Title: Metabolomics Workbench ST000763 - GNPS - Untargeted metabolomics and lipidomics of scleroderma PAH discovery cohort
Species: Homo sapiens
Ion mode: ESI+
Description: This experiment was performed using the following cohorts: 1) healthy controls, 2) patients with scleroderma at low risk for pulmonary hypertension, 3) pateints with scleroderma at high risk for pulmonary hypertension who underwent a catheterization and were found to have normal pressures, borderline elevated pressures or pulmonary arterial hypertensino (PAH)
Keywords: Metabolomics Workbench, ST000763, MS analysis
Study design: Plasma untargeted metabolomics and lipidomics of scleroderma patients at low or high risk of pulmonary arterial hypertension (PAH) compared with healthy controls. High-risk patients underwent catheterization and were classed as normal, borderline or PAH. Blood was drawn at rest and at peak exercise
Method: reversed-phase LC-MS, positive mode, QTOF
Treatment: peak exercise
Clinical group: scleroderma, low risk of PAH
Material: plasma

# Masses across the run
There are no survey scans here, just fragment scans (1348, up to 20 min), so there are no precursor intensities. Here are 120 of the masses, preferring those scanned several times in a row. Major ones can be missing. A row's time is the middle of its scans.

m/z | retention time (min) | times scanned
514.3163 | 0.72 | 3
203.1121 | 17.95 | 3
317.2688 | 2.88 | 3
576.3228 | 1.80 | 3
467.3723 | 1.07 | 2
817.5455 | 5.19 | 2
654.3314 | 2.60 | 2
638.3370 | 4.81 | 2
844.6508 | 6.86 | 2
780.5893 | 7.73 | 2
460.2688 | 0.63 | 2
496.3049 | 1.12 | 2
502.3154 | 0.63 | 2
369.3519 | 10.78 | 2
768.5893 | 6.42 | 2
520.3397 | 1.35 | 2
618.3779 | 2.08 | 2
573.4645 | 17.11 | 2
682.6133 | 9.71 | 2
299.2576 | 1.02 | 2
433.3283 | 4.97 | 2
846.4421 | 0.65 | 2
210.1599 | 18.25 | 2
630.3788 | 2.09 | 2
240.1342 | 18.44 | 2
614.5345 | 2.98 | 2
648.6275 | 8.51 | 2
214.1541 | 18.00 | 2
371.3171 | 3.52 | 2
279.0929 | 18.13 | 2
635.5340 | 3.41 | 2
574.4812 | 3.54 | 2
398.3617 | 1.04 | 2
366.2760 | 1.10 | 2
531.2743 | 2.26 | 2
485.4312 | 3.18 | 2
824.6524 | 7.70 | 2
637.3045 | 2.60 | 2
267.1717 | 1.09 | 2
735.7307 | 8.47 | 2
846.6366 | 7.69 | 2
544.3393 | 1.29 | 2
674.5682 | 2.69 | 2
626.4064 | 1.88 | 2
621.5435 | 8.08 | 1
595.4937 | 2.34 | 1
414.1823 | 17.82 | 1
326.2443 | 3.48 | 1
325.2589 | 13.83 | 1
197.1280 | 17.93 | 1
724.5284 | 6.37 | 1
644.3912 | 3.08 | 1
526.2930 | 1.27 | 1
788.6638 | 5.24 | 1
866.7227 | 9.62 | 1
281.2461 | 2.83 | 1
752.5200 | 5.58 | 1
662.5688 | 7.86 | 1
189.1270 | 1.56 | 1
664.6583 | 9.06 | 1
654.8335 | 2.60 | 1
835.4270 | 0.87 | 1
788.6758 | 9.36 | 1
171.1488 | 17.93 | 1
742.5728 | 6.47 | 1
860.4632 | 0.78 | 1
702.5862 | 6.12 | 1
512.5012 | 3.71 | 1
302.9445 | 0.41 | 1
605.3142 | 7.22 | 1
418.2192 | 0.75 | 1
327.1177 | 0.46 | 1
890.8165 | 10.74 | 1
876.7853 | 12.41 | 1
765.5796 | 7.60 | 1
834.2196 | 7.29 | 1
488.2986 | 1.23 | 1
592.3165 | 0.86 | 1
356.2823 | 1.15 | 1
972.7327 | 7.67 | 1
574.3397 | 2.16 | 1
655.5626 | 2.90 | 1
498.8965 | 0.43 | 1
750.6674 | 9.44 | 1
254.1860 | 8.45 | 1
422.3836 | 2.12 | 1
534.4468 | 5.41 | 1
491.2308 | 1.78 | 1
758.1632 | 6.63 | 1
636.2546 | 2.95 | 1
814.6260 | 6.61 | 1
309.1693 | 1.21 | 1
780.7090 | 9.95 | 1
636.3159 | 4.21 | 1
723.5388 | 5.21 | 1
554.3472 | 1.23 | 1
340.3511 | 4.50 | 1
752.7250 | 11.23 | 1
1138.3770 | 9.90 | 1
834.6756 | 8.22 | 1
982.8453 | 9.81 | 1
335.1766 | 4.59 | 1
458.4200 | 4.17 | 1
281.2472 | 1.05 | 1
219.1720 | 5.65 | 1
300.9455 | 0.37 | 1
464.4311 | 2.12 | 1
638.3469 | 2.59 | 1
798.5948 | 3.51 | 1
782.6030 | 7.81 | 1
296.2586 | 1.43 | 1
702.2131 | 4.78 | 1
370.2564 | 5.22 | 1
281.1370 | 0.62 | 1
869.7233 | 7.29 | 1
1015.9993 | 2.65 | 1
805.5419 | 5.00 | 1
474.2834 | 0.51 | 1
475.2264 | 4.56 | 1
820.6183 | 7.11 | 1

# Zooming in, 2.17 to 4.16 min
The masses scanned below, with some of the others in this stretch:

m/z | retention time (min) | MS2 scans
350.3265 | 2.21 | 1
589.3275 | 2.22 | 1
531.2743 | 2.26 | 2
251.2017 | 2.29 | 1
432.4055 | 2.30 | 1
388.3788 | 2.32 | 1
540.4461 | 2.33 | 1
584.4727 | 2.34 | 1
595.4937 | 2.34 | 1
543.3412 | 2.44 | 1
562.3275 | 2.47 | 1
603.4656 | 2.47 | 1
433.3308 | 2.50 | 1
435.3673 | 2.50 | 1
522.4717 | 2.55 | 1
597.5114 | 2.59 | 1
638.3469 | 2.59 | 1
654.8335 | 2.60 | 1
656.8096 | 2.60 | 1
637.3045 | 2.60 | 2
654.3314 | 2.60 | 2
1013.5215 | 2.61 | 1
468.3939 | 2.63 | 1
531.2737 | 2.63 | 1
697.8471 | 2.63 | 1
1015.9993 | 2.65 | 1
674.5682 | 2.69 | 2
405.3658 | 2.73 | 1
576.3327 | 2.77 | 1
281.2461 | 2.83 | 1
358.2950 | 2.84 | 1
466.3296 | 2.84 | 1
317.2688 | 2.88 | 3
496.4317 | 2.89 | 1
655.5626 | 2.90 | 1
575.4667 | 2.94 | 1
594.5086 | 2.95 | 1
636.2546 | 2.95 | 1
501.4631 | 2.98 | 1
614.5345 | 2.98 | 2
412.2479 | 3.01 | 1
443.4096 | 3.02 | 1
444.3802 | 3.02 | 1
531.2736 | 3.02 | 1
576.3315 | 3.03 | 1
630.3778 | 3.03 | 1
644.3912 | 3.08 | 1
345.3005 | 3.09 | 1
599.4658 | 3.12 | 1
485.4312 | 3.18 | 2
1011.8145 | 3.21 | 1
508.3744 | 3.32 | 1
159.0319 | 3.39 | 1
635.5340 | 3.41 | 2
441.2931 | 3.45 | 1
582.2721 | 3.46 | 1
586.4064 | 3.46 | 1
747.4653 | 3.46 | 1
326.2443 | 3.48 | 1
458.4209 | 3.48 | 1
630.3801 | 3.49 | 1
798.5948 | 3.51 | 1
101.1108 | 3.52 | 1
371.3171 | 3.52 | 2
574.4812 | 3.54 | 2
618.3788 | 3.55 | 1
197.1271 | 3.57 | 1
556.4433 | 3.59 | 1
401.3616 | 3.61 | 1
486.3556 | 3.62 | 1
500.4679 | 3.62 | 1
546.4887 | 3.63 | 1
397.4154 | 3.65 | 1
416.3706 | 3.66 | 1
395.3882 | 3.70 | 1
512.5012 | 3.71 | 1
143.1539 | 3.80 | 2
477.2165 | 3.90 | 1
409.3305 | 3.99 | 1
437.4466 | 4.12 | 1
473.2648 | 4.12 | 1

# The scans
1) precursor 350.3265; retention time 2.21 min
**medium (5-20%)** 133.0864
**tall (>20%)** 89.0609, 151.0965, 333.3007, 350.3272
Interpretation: [M+NH4]+ of C19H40O4; a weak lead is 2-[2-(2-tridecoxyethoxy)ethoxy]ethanol, CCCCCCCCCCCCCOCCOCCOCCO or something close to it. (p = 0.51). Class: Organooxygen compounds.
Peaks: 151.0965 = C6H15O4+ | 333.3007 = C19H41O4+ (loss of NH3) | 350.3272 = C19H44NO4+ precursor

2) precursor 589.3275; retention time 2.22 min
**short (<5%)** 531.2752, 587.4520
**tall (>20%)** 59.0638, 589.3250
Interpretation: Best ion formula, uncertain: C35H45N2O6+. This ion alone may not settle the call.

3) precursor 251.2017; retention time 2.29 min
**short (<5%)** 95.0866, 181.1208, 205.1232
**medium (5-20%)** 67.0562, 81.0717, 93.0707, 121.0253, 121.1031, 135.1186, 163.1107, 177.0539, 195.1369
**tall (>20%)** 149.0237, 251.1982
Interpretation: Small ions: 95.0866 C7H11+, 93.0707 C7H9+.

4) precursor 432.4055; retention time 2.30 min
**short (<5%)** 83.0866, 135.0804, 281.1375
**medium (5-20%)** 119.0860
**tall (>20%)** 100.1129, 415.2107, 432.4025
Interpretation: Small ions: 119.0860 C9H11+, 100.1129 C6H14N+, 83.0866 C6H11+.

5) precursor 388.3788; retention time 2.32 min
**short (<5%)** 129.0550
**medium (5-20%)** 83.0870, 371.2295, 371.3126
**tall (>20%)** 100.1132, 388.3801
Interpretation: Best ion formula, uncertain: C23H50NO3+. (p = 0.64).
Peaks: 100.1132 = C6H14N+ | 388.3801 = C23H50NO3+ precursor

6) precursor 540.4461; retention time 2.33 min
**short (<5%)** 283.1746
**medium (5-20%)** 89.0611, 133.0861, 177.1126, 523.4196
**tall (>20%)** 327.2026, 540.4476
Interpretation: C28H62NO8+; most likely C28H58O8 as [M+NH4]+. No structure assigned. (p = 0.87).
Candidates for C28H58O8 [M+NH4]+, with the chance of each: CCCCCCCCCCCCCCOCCOCCOCCOCCOCCOCCOCCO 26% | CCCCCCCCCCCCC(C)OCCOCCOCCOCCOCCOCCOCCO (in silico) 6% | something else 68%
Peaks: 283.1746 = C12H27O7+ | 327.2026 = C14H31O8+ | 523.4196 = C28H59O8+ (loss of NH3) | 540.4476 = C28H62NO8+ precursor

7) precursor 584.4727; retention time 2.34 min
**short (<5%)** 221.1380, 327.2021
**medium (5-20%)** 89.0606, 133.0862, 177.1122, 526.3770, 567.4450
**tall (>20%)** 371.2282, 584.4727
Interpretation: [M+NH4]+ of C30H62O9; a weak lead is CCCCCCCCCCCCCCOCCOCCOCCOCCOCCOCCOCCOCCO or something close to it. (p = 0.51). Class: Organooxygen compounds.
Candidates for C30H62O9 [M+NH4]+, with the chance of each: CCCCCCCCCCCCCCOCCOCCOCCOCCOCCOCCOCCOCCO 39% | CCCCCCCCCCCCC(C)OCCOCCOCCOCCOCCOCCOCCOCCO (in silico) 5% | something else 56%
Peaks: 89.0606 = C4H9O2+ | 133.0862 = C6H13O3+ | 177.1122 = C8H17O4+ | 221.1380 = C10H21O5+ | 327.2021 = C14H31O8+ | 371.2282 = C16H35O9+ | 567.4450 = C30H63O9+ (loss of NH3) | 584.4727 = C30H66NO9+ precursor

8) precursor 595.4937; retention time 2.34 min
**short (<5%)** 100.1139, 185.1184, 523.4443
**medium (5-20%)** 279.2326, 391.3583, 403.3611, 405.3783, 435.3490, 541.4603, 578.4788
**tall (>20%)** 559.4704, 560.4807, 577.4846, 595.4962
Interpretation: C36H67O6+; most likely C36H66O6 as [M+H]+. No structure assigned. (p = 0.86).
Peaks: 185.1184 = C10H17O3+ | 279.2326 = C18H31O2+ | 391.3583 = C26H47O2+ | 435.3490 = C27H47O4+ | 541.4603 = C36H61O3+ (loss of 3 H2O) | 559.4704 = C36H63O4+ (loss of 2 H2O) | 560.4807 = C36H64O4+• | 577.4846 = C36H65O5+ (loss of H2O) | 595.4962 = C36H67O6+ precursor

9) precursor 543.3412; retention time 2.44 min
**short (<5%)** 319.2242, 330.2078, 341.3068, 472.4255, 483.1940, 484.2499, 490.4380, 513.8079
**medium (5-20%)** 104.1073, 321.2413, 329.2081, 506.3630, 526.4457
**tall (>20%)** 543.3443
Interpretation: Small ions: 104.1073 C5H14NO+. Possible markers: 104.1073 (choline).

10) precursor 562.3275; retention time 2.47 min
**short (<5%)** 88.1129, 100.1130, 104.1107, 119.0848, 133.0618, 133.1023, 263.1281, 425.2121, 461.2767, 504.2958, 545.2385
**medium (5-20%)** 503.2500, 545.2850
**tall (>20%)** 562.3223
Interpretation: Small ions: 133.1023 C10H13+, 100.1130 C6H14N+, 88.1129 C5H14N+.

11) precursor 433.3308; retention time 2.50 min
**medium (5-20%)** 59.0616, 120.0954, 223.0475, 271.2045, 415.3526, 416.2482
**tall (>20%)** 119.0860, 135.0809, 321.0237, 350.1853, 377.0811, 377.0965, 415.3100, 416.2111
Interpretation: Small ions: 135.0809 C9H11O+, 119.0860 C9H11+.

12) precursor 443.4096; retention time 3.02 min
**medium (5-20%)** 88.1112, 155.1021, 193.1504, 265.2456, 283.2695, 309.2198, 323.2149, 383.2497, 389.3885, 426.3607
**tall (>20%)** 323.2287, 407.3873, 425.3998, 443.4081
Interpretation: Ion formula C27H55O4+; adduct and structure open. (p = 0.95).
Peaks: 407.3873 = C27H51O2+ (loss of 2 H2O) | 425.3998 = C27H53O3+ (loss of H2O) | 443.4081 = C27H55O4+ precursor

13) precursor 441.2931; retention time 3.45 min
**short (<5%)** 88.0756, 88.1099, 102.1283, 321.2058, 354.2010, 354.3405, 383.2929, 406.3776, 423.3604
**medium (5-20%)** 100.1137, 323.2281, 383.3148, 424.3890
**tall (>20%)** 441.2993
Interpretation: Small ions: 102.1283 C6H16N+, 88.0756 C4H10NO+.

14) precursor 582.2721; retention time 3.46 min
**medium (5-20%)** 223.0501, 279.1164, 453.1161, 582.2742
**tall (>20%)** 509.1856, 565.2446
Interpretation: Best ion formula, uncertain: C29H46NO7P2+.

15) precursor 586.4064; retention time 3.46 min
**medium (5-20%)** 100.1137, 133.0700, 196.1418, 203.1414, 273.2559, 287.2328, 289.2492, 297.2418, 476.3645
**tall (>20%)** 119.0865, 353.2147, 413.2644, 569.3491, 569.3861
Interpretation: Small ions: 119.0865 C9H11+.

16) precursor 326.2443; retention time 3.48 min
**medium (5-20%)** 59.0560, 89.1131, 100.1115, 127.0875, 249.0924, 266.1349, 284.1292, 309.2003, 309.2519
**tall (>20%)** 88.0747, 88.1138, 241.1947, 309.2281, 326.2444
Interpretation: Small ions: 127.0875 C6H11N2O+, 100.1115 C6H14N+.

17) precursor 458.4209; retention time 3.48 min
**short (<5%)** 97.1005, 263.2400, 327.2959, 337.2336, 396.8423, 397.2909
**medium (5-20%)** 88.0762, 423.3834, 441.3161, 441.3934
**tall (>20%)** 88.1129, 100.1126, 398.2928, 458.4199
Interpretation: Neutral losses: H2O + NH3 to 423.3834. Tentative formulas, best first: C27H56NO4+ 0.89. If C27H56NO4+: peaks explained: 441.3934 C27H53O4+, 423.3834 C27H51O3+, 97.1005 C7H13+.

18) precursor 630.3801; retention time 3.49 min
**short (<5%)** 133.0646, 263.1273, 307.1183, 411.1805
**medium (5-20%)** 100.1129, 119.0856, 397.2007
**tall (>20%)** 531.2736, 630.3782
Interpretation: Small ions: 119.0856 C9H11+, 100.1129 C6H14N+. Tentative formulas, best first: C39H52NO6+ 0.16.

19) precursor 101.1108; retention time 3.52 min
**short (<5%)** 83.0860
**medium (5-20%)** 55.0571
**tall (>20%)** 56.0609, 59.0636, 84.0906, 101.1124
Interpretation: Neutral losses: C3H6 to 59.0636.

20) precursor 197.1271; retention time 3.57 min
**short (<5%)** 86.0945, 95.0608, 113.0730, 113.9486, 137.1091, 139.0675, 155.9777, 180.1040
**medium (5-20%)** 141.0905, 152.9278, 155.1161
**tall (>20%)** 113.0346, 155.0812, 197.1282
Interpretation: C10H17N2O2+; most likely C10H16N2O2 as [M+H]+. No structure assigned. (p = 0.82).
Peaks: 95.0608 = C5H7N2+ | 113.0346 = C4H5N2O2+ (loss of C6H12) | 141.0905 = C8H13O2+ (loss of C2H4N2) | 155.0812 = C7H11N2O2+ (loss of C3H6) | 197.1282 = C10H17N2O2+ precursor

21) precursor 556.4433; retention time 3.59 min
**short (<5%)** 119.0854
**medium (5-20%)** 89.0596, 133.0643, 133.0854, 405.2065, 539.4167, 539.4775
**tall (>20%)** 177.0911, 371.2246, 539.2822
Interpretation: Neutral losses: NH3 to 539.4167. Small ions: 89.0596 C4H9O2+.

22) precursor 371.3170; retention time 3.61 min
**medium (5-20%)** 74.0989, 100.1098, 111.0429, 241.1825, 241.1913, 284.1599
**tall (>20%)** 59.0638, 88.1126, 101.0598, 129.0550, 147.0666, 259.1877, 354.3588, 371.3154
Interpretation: Best ion formula, uncertain: C22H43O4+. A better scan would help confirm this.

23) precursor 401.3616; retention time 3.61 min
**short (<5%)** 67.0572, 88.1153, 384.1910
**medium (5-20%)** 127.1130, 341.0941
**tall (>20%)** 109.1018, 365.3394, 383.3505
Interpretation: Neutral losses: H2O to 383.3505. Small ions: 109.1018 C8H13+.

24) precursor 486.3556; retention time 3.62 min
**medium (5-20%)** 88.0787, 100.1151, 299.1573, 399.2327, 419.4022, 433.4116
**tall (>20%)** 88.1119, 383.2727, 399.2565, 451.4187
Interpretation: Best ion formula, uncertain: C28H49NNaO4+. This ion alone may not settle the call. (p = 0.78).
Peaks: 88.1119 = C5H14N+

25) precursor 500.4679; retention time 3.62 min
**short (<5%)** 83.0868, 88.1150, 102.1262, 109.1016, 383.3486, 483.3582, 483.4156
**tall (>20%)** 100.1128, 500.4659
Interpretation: Small ions: 100.1128 C6H14N+. Tentative formulas, best first: C30H62NO4+ 0.37.

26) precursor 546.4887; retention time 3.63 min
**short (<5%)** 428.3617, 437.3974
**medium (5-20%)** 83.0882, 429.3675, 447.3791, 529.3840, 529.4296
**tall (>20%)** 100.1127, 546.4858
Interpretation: Small ions: 100.1127 C6H14N+. Tentative formulas, best first: C35H64NO3+ 0.37.

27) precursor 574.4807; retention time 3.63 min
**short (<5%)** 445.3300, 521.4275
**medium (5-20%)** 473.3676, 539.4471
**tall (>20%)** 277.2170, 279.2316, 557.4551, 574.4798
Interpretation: Neutral losses: NH3 to 557.4551, H2O + NH3 to 539.4471. Tentative formulas, best first: C36H64NO4+ 0.79; C34H65NNaO4+ 0.10. Top candidate: [M+NH4]+ of C36H60O4. If C36H64NO4+: fragments: 557.4551 C36H61O4+, 539.4471 C36H59O3+, 445.3300 C28H45O4+, 279.2316 C18H31O2+, 277.2170 C18H29O2+.

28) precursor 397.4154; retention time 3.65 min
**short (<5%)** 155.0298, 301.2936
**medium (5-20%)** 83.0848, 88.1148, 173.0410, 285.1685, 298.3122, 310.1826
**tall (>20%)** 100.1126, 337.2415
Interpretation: Small ions: 100.1126 C6H14N+, 83.0848 C6H11+.

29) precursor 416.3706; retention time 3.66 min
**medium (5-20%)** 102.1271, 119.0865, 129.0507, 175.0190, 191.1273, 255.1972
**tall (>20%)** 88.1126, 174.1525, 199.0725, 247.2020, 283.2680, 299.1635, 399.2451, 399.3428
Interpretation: Small ions: 119.0865 C9H11+, 102.1271 C6H16N+, 88.1126 C5H14N+.

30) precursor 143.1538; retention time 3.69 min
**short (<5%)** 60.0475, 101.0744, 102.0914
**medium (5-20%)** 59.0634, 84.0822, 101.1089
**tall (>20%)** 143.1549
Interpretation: Best ion formula, uncertain: C8H19N2+. This ion alone may not settle the call.

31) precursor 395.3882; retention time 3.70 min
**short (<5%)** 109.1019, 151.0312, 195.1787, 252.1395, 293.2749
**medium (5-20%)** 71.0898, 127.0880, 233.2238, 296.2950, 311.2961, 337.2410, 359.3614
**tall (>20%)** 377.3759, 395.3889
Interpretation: Best ion formula, uncertain: C26H51O2+.

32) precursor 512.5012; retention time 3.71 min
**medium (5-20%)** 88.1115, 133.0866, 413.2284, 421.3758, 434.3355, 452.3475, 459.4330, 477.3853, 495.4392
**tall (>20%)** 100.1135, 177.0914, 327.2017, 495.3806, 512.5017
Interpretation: Small ions: 133.0866 C6H13O3+, 88.1115 C5H14N+. Possible markers: 133.0866 (polyethylene glycol unit).

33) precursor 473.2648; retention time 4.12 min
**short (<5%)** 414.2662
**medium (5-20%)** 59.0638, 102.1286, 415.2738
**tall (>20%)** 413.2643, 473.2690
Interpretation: Small ions: 102.1286 C6H16N+. Tentative formulas, best first: C26H37N2O6+ 0.24.

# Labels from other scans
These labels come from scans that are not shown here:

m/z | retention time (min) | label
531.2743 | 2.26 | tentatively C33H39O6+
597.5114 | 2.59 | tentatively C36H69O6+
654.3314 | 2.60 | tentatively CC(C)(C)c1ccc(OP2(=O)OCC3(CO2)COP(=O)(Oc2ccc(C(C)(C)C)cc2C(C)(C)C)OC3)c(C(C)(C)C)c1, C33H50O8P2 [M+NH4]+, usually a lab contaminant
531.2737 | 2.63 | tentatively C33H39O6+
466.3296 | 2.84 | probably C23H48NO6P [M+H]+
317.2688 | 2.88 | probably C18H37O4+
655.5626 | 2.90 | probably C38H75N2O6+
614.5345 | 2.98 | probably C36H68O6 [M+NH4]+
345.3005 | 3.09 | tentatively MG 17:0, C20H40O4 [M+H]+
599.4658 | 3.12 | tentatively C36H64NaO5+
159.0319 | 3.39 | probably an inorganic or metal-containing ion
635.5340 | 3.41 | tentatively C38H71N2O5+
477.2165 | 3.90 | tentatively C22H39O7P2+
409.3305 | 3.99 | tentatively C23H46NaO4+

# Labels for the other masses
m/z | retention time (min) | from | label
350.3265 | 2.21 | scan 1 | tentatively 2-[2-(2-tridecoxyethoxy)ethoxy]ethanol or an isomer, C19H40O4 [M+NH4]+, usually a lab contaminant
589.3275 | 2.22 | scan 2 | tentatively C35H45N2O6+
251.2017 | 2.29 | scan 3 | not assigned
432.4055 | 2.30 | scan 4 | not assigned
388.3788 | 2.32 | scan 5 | tentatively C23H50NO3+
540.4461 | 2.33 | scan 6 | probably C28H58O8 [M+NH4]+, in a PEG-type series, so probably a contaminant
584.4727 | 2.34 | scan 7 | tentatively CCCCCCCCCCCCCCOCCOCCOCCOCCOCCOCCOCCOCCO or an isomer, C30H62O9 [M+NH4]+, usually a lab contaminant
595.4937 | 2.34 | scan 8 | probably C36H66O6 [M+H]+
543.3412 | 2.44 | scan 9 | not assigned
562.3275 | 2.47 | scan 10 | not assigned
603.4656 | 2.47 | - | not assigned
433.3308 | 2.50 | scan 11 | not assigned
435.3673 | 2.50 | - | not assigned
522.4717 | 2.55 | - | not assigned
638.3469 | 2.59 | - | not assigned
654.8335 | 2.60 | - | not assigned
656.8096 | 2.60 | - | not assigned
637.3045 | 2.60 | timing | probably [M+H]+ of the molecule that gives 654.3314 (C33H50O8P2), usually a lab contaminant
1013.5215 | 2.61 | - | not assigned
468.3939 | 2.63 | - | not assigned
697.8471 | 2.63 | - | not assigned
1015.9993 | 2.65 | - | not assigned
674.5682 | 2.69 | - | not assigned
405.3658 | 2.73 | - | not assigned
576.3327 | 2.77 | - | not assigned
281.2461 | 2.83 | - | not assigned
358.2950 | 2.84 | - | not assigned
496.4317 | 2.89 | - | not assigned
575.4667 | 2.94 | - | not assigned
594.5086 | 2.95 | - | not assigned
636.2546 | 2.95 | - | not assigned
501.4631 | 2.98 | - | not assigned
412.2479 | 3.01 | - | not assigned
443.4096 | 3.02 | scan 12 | C27H55O4+
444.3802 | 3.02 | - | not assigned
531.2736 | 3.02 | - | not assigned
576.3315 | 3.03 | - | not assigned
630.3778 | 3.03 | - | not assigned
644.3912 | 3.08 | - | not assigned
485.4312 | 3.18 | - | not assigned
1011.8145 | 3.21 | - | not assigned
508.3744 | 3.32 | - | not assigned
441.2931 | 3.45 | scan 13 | not assigned
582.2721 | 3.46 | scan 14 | tentatively C29H46NO7P2+
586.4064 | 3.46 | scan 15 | not assigned
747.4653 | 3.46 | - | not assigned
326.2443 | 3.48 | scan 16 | not assigned
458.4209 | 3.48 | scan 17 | not assigned
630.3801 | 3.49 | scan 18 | not assigned
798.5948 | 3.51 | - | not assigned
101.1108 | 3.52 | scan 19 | not assigned
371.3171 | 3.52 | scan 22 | tentatively C22H43O4+
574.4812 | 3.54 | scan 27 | not assigned
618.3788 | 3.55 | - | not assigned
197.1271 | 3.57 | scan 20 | probably C10H16N2O2 [M+H]+
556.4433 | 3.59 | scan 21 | not assigned
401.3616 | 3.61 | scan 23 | not assigned
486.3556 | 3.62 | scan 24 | tentatively C28H49NNaO4+
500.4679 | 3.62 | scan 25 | not assigned
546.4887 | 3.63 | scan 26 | not assigned
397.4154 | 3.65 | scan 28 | not assigned
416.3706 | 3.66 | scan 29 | not assigned
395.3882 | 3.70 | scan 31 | tentatively C26H51O2+
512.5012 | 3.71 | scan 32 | not assigned
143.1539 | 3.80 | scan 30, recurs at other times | tentatively C8H19N2+ (perhaps background, or a peak's tail)
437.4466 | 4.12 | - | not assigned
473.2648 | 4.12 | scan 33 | not assigned

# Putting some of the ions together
- At 2.60 min, 2 masses probably come from one molecule, tentatively CC(C)(C)c1ccc(OP2(=O)OCC3(CO2)COP(=O)(Oc2ccc(C(C)(C)C)cc2C(C)(C)C)OC3)c(C(C)(C)C)c1 (C33H50O8P2), usually a lab contaminant: 654.3314 [M+NH4]+ and 637.3045 [M+H]+.